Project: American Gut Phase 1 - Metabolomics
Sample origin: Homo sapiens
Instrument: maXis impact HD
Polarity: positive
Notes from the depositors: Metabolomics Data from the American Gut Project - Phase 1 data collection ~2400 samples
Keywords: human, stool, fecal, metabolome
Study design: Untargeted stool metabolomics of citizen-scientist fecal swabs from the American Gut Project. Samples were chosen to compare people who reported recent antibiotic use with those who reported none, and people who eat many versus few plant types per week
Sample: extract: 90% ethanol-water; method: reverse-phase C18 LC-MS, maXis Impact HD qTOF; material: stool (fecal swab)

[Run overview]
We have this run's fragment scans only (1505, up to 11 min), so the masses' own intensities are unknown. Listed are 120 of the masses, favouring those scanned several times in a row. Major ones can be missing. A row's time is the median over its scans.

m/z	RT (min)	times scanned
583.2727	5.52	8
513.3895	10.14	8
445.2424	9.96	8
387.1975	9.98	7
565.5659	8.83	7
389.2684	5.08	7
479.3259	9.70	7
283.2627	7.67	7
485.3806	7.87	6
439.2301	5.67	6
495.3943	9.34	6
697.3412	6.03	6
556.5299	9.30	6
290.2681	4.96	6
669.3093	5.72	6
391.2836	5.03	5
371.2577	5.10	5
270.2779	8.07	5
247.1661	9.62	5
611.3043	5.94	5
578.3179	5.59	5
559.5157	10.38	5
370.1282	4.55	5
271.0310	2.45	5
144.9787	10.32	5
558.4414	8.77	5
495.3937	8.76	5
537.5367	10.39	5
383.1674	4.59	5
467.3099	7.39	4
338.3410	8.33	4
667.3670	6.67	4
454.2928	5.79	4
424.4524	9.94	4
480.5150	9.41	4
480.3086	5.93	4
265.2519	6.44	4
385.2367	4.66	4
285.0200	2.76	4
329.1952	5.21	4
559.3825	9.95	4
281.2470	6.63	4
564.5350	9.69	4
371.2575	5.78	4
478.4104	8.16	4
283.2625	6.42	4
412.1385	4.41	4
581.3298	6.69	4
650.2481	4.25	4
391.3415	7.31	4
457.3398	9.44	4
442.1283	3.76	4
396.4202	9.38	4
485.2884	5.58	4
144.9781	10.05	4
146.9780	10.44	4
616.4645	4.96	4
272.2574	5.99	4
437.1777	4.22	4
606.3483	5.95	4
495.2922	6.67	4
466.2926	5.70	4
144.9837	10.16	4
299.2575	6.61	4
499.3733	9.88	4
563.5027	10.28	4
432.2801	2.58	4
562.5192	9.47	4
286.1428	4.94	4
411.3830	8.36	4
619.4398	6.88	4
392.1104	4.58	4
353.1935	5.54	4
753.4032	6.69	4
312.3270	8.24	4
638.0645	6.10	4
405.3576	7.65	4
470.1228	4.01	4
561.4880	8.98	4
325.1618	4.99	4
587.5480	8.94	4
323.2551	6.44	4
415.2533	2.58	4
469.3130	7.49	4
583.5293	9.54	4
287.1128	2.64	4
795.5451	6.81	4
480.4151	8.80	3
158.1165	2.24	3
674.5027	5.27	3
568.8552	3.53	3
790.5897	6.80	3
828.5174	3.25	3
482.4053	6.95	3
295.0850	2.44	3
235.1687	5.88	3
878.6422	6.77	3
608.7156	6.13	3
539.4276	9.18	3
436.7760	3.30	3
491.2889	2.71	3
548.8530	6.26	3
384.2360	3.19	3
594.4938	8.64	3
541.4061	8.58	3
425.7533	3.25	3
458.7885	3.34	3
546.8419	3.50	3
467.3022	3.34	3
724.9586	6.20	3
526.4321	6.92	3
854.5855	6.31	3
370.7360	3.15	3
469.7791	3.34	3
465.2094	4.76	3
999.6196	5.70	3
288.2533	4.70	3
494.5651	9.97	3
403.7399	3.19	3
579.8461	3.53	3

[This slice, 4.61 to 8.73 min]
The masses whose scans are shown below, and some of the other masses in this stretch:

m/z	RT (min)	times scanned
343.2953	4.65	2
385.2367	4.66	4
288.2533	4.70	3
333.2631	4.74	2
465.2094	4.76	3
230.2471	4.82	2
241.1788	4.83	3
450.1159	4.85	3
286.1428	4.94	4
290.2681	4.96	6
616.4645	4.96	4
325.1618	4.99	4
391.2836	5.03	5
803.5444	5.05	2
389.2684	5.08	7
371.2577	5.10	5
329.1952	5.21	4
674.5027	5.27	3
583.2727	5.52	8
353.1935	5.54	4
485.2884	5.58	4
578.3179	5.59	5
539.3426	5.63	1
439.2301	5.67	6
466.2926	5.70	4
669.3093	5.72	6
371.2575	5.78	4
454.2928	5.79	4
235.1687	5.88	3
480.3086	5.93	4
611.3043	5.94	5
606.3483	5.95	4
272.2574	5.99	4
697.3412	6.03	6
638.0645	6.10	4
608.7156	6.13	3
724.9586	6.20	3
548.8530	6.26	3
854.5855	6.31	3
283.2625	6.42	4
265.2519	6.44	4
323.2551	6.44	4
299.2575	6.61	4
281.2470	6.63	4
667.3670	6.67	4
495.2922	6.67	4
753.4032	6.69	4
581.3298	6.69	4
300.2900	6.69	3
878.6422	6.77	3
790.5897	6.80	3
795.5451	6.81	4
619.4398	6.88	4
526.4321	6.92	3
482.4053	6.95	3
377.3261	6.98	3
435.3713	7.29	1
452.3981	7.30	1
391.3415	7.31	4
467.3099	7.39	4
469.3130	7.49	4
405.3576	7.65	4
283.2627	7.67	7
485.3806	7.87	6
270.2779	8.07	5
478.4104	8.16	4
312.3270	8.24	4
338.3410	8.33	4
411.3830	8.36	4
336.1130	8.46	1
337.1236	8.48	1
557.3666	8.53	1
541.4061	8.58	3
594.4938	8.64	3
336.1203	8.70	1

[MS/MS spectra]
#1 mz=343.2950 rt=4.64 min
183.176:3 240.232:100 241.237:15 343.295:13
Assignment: The ion is C19H39N2O3+. Confidence 1.00. Class: Carboxylic acids and derivatives.
Peaks:
  240.232: C15H30NO+
  343.295: precursor

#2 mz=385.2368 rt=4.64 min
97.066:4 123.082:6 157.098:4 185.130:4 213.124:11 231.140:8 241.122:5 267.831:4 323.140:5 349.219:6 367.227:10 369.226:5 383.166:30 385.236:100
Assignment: The ion is C24H33O4+. This scan alone may not settle the call.

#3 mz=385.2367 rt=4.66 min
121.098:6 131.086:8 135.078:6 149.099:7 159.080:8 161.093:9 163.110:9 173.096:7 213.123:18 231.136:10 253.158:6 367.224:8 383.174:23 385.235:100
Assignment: Tentative composition C24H33O4+.

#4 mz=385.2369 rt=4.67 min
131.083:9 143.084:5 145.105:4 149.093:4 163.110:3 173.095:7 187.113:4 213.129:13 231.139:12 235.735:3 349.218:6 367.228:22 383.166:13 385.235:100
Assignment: The ion is C24H33O4+. This scan alone may not settle the call.

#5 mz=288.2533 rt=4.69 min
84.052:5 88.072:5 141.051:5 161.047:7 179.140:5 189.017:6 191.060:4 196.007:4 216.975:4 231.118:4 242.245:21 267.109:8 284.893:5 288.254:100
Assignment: Tentative composition C16H34NO3+.

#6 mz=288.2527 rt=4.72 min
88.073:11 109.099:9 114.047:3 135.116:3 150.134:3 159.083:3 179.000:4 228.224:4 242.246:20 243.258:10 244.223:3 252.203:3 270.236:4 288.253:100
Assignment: Tentative composition C16H34NO3+.

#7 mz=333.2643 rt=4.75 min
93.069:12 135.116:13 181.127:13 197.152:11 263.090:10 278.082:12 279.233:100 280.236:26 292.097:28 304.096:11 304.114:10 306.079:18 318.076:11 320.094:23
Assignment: The ion is C18H37O5+. This scan alone may not settle the call. Much of the strong signal is not assigned to this ion.

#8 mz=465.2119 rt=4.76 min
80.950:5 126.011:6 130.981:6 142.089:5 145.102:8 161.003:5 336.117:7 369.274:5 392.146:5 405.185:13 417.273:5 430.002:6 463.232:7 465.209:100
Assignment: Tentative composition C22H34NaO9+. This scan alone may not settle the call.

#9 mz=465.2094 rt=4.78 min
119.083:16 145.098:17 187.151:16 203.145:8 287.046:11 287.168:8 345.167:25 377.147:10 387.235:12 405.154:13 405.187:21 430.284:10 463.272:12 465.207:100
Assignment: Tentative composition C22H34NaO9+. This scan alone may not settle the call.

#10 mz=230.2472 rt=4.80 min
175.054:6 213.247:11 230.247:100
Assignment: Tentative composition C14H32NO+. This scan alone may not settle the call.

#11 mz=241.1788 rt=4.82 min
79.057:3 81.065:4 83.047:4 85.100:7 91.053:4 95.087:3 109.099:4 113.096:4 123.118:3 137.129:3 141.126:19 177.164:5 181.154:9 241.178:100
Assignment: Precursor loses CH2O2 + H2O to 177.164. Fragments with one fitting formula: 123.118 C9H15+, 85.100 C6H13+.

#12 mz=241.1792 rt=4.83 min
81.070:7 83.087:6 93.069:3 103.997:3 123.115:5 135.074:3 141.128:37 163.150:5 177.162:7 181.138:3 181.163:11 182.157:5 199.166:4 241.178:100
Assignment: The ion is C14H25O3+. This scan alone may not settle the call. Confidence 0.93.
Peaks:
  81.070: C6H9+
  93.069: C7H9+
  141.128: C9H17O+
  241.178: precursor

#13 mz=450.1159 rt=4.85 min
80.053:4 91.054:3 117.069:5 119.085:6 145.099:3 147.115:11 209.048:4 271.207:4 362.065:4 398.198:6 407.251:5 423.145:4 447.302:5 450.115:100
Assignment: Fragments with one fitting formula: 119.085 C9H11+, 91.054 C7H7+. Possible markers: 91.054 (benzyl or tropylium).

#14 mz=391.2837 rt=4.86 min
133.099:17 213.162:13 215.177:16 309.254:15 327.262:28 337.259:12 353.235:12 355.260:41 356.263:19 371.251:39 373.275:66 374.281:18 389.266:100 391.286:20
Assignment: The ion is C24H39O4+.

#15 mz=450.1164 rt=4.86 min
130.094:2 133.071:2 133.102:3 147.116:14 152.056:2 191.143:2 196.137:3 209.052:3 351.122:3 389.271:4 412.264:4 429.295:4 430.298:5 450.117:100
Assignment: Fragments with one fitting formula: 147.116 C11H15+, 133.102 C10H13+.

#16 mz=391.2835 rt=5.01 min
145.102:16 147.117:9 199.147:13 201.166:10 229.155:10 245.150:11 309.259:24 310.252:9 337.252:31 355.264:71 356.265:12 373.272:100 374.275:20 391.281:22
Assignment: The ion is C24H39O4+. Confidence 1.00.
Candidates for C24H38O4 [M+H]+, with the chance of each:
  3a,7k-chenodeoxy-cholic-acid, CC(CCC(=O)O)C1CCC2C3C(=O)CC4CC(O)CCC4(C)C3CCC12C 0.26
  3beta-Hydroxy-11-oxo-5beta-cholan-24-oic Acid, CC(CCC(=O)O)C1CCC2C3CCC4CC(O)CCC4(C)C3C(=O)CC12C 0.10
  CC(CCC(=O)O)C1CCC2C3CC(=O)C4CC(O)CCC4(C)C3CCC12C 0.05
  12-Ketolithocholic acid, CC(CCC(=O)O)C1CCC2C3CCC4CC(O)CCC4(C)C3CC(=O)C12C 0.04
  other 0.55
Peaks:
  147.117: C11H15+
  199.147: C15H19+
  309.259: C23H33+
  337.252: C24H33O+ (3 H2O lost)
  355.264: C24H35O2+ (2 H2O lost)
  373.272: C24H37O3+ (H2O lost)
  391.281: precursor

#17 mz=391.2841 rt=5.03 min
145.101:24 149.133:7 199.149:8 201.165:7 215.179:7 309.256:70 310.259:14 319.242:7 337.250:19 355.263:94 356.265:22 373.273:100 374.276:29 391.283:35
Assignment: C24H38O4, [M+H]+: 12-Ketolithocholic acid or an isomer (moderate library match). CC(CCC(=O)O)C1CCC2C3CCC4CC(O)CCC4(C)C3CC(=O)C12C.
Peaks:
  145.101: C11H13+
  149.133: C11H17+
  199.149: C15H19+
  215.179: C16H23+
  309.256: C23H33+
  319.242: C24H31+
  337.250: C24H33O+ (3 H2O lost)
  355.263: C24H35O2+ (2 H2O lost)
  373.273: C24H37O3+ (H2O lost)
  391.283: precursor

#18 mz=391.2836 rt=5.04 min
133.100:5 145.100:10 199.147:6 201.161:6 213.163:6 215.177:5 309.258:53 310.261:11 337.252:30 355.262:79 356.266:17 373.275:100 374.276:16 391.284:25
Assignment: 12-Ketolithocholic acid, C24H38O4, [M+H]+, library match (level 2). SMILES CC(CCC(=O)O)C1CCC2C3CCC4CC(O)CCC4(C)C3CC(=O)C12C.
Peaks:
  145.100: C11H13+
  199.147: C15H19+
  213.163: C16H21+
  309.258: C23H33+
  337.252: C24H33O+ (3 H2O lost)
  355.262: C24H35O2+ (2 H2O lost)
  373.275: C24H37O3+ (H2O lost)
  391.284: precursor

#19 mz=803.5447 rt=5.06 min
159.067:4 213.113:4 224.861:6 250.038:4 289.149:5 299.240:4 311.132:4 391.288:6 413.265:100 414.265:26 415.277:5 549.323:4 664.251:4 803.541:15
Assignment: Appears at about the same time as scan 18, and the two masses fit one molecule, C24H38O4, as [M+H]+ there and [2M+Na]+ here. So this ion is probably C48H76NaO8+.
Peaks:
  413.265: C24H38NaO4+
  803.541: precursor

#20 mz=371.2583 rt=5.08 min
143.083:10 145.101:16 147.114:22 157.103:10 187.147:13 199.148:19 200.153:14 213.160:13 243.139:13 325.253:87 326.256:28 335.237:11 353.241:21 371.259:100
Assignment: The ion is C24H35O3+. May be an in-source fragment. Confidence 0.99.
Peaks:
  145.101: C11H13+
  187.147: C14H19+
  199.148: C15H19+
  243.139: C16H19O2+
  325.253: C23H33O+ (CH2O2 lost)
  335.237: C24H31O+ (2 H2O lost)
  371.259: precursor

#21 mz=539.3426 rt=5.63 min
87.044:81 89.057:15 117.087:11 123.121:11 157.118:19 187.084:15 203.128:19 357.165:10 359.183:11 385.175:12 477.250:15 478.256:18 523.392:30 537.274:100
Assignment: Fragments with one fitting formula: 87.044 C4H7O2+.

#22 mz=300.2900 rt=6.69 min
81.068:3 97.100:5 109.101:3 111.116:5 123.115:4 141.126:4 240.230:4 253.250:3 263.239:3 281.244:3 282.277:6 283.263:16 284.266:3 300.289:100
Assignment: The ion is C18H38NO2+. Confidence 1.00.
Candidates for C18H37NO2 [M+H]+, with the chance of each:
  Palmitoylethanolamide, CCCCCCCCCCCCCCCC(=O)NCCO 0.10
  other 0.90
Peaks:
  97.100: C7H13+
  109.101: C8H13+
  111.116: C8H15+
  141.126: C9H17O+
  240.230: C15H30NO+ (C3H8O lost)
  282.277: C18H36NO+ (H2O lost)
  283.263: C18H35O2+ (NH3 lost)
  300.289: precursor

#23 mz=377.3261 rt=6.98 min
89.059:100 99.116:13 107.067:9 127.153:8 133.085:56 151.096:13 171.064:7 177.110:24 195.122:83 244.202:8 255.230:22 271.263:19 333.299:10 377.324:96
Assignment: Likely formula C21H44O5 ([M+H]+, ion C21H45O5+). Confidence 0.96. Class: Organooxygen compounds.
Candidates for C21H44O5 [M+H]+, with the chance of each:
  2-[2-[2-(2-tridecoxyethoxy)ethoxy]ethoxy]ethanol, CCCCCCCCCCCCCOCCOCCOCCOCCO 0.48
  other 0.52
Peaks:
  99.116: C7H15+
  151.096: C6H15O4+
  195.122: C8H19O5+
  271.263: C17H35O2+
  333.299: C19H41O4+ (C2H4O lost)
  377.324: precursor

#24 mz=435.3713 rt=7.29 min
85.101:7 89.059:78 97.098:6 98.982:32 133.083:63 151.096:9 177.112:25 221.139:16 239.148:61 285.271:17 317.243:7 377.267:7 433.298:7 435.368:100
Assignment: Likely formula C24H50O6 ([M+H]+, ion C24H51O6+). Confidence 0.94. Class: Organooxygen compounds.
Candidates for C24H50O6 [M+H]+, with the chance of each:
  CCCCCCCCCCCCCCOCCOCCOCCOCCOCCO 0.47
  other 0.53
Peaks:
  85.101: C6H13+
  151.096: C6H15O4+
  239.148: C10H23O6+
  435.368: precursor

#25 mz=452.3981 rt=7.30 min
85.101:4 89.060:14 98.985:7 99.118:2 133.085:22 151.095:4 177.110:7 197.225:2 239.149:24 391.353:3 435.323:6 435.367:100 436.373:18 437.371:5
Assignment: Comes out with scan 24, and together they fit one molecule, C24H50O6, as [M+H]+ there and [M+NH4]+ here. Tentatively CCCCCCCCCCCCCCOCCOCCOCCOCCOCCO or a related isomer (C24H50O6, [M+NH4]+). Confidence 0.64. Class: Organooxygen compounds.
Peaks:
  239.149: C10H23O6+
  435.367: C24H51O6+ (NH3 lost)

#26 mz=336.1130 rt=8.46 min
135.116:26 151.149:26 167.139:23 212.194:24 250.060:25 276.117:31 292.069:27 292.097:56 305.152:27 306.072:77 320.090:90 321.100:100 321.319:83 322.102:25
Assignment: Fragments with one fitting formula: 151.149 C11H19+, 135.116 C10H15+.

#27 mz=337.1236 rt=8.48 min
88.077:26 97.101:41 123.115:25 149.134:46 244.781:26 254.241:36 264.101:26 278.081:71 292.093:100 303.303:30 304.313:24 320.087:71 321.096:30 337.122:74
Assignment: Fragments with one fitting formula: 97.101 C7H13+.

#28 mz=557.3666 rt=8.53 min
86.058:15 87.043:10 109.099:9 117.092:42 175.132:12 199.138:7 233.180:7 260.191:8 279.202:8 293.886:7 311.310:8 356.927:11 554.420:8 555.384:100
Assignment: Fragments with one fitting formula: 117.092 C6H13O2+, 87.043 C4H7O2+.

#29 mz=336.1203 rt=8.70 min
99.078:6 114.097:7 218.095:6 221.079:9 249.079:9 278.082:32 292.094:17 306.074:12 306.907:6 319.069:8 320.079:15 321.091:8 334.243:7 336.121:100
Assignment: Tentative composition C18H19NNaO4+.

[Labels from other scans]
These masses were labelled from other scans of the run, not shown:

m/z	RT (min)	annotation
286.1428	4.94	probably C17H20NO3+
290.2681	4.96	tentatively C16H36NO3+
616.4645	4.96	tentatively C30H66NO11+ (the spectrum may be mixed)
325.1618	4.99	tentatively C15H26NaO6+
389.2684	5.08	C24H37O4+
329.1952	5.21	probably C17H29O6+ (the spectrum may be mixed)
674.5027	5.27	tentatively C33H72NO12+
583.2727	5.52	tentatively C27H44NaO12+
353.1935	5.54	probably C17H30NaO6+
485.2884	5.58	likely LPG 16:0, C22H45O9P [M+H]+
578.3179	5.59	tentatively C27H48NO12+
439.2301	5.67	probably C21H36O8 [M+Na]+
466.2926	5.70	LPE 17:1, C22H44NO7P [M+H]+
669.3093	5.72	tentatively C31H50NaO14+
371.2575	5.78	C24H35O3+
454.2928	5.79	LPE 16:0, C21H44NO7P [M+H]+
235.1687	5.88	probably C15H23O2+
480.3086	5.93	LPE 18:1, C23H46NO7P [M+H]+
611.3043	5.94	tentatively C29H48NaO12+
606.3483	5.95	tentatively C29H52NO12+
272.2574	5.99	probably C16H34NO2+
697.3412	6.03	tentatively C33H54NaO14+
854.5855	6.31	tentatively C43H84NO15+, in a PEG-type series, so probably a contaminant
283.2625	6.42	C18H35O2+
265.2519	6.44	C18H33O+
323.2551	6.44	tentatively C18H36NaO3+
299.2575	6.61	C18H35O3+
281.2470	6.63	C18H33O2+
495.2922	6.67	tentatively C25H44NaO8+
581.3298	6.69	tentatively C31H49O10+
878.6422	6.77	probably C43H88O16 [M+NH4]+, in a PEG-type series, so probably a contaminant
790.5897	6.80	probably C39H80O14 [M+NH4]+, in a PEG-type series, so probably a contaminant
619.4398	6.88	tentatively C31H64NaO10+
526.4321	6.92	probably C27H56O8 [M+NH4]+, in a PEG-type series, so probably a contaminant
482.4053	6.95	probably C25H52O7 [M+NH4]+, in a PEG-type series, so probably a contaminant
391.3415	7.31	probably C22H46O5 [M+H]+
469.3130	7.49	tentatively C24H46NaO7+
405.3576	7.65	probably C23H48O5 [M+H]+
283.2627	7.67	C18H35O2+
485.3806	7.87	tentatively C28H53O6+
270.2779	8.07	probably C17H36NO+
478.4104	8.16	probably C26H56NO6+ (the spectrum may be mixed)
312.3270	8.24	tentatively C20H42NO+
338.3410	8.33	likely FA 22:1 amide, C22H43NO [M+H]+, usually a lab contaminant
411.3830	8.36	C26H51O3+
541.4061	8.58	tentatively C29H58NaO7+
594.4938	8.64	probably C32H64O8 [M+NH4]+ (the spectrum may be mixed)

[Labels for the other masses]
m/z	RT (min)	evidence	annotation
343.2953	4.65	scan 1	C19H39N2O3+
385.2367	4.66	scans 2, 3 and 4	probably C24H33O4+
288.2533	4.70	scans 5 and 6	tentatively C16H34NO3+
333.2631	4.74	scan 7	probably C18H37O5+ (the spectrum may be mixed)
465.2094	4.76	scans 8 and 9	tentatively C22H34NaO9+
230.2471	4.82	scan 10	tentatively C14H32NO+
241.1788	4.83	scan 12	probably C14H25O3+
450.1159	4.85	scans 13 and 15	unassigned
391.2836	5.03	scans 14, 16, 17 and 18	putatively 12-Ketolithocholic acid, C24H38O4 [M+H]+
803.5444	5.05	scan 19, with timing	probably [2M+Na]+ of the molecule that gives 391.2836 (putatively 12-Ketolithocholic acid)
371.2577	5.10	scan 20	C24H35O3+
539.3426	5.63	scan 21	unassigned
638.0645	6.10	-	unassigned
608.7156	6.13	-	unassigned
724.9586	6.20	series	probably an ethoxylated polymer, in a series with steps of C2H4O
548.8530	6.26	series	probably an ethoxylated polymer, in a series with steps of C2H4O
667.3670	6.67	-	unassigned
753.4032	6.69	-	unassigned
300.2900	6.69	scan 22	C18H38NO2+
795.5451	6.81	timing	probably [M+Na]+ of the molecule that gives 790.5897 (C39H80O14), in a PEG-type series, so probably a contaminant
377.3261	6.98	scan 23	probably C21H44O5 [M+H]+
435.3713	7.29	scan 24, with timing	probably [M+H]+ of the molecule that gives 452.3981 (tentatively CCCCCCCCCCCCCCOCCOCCOCCOCCOCCO or an isomer), usually a lab contaminant
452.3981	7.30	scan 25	tentatively CCCCCCCCCCCCCCOCCOCCOCCOCCOCCO or an isomer, C24H50O6 [M+NH4]+, usually a lab contaminant
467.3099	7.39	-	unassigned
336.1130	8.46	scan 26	unassigned
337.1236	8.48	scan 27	unassigned
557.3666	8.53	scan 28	unassigned
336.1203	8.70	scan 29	tentatively C18H19NNaO4+

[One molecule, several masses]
- At 5.03 min, 2 masses probably come from one molecule, putatively 12-Ketolithocholic acid (C24H38O4): 391.2836 [M+H]+ and 803.5444 [2M+Na]+.
- At 6.80 min, 2 masses probably come from one molecule, C39H80O14, in a PEG-type series, so probably a contaminant: 790.5897 [M+NH4]+ and 795.5451 [M+Na]+.
- At 7.30 min, 2 masses probably come from one molecule, tentatively CCCCCCCCCCCCCCOCCOCCOCCOCCOCCO or an isomer (C24H50O6), usually a lab contaminant: 452.3981 [M+NH4]+ and 435.3713 [M+H]+.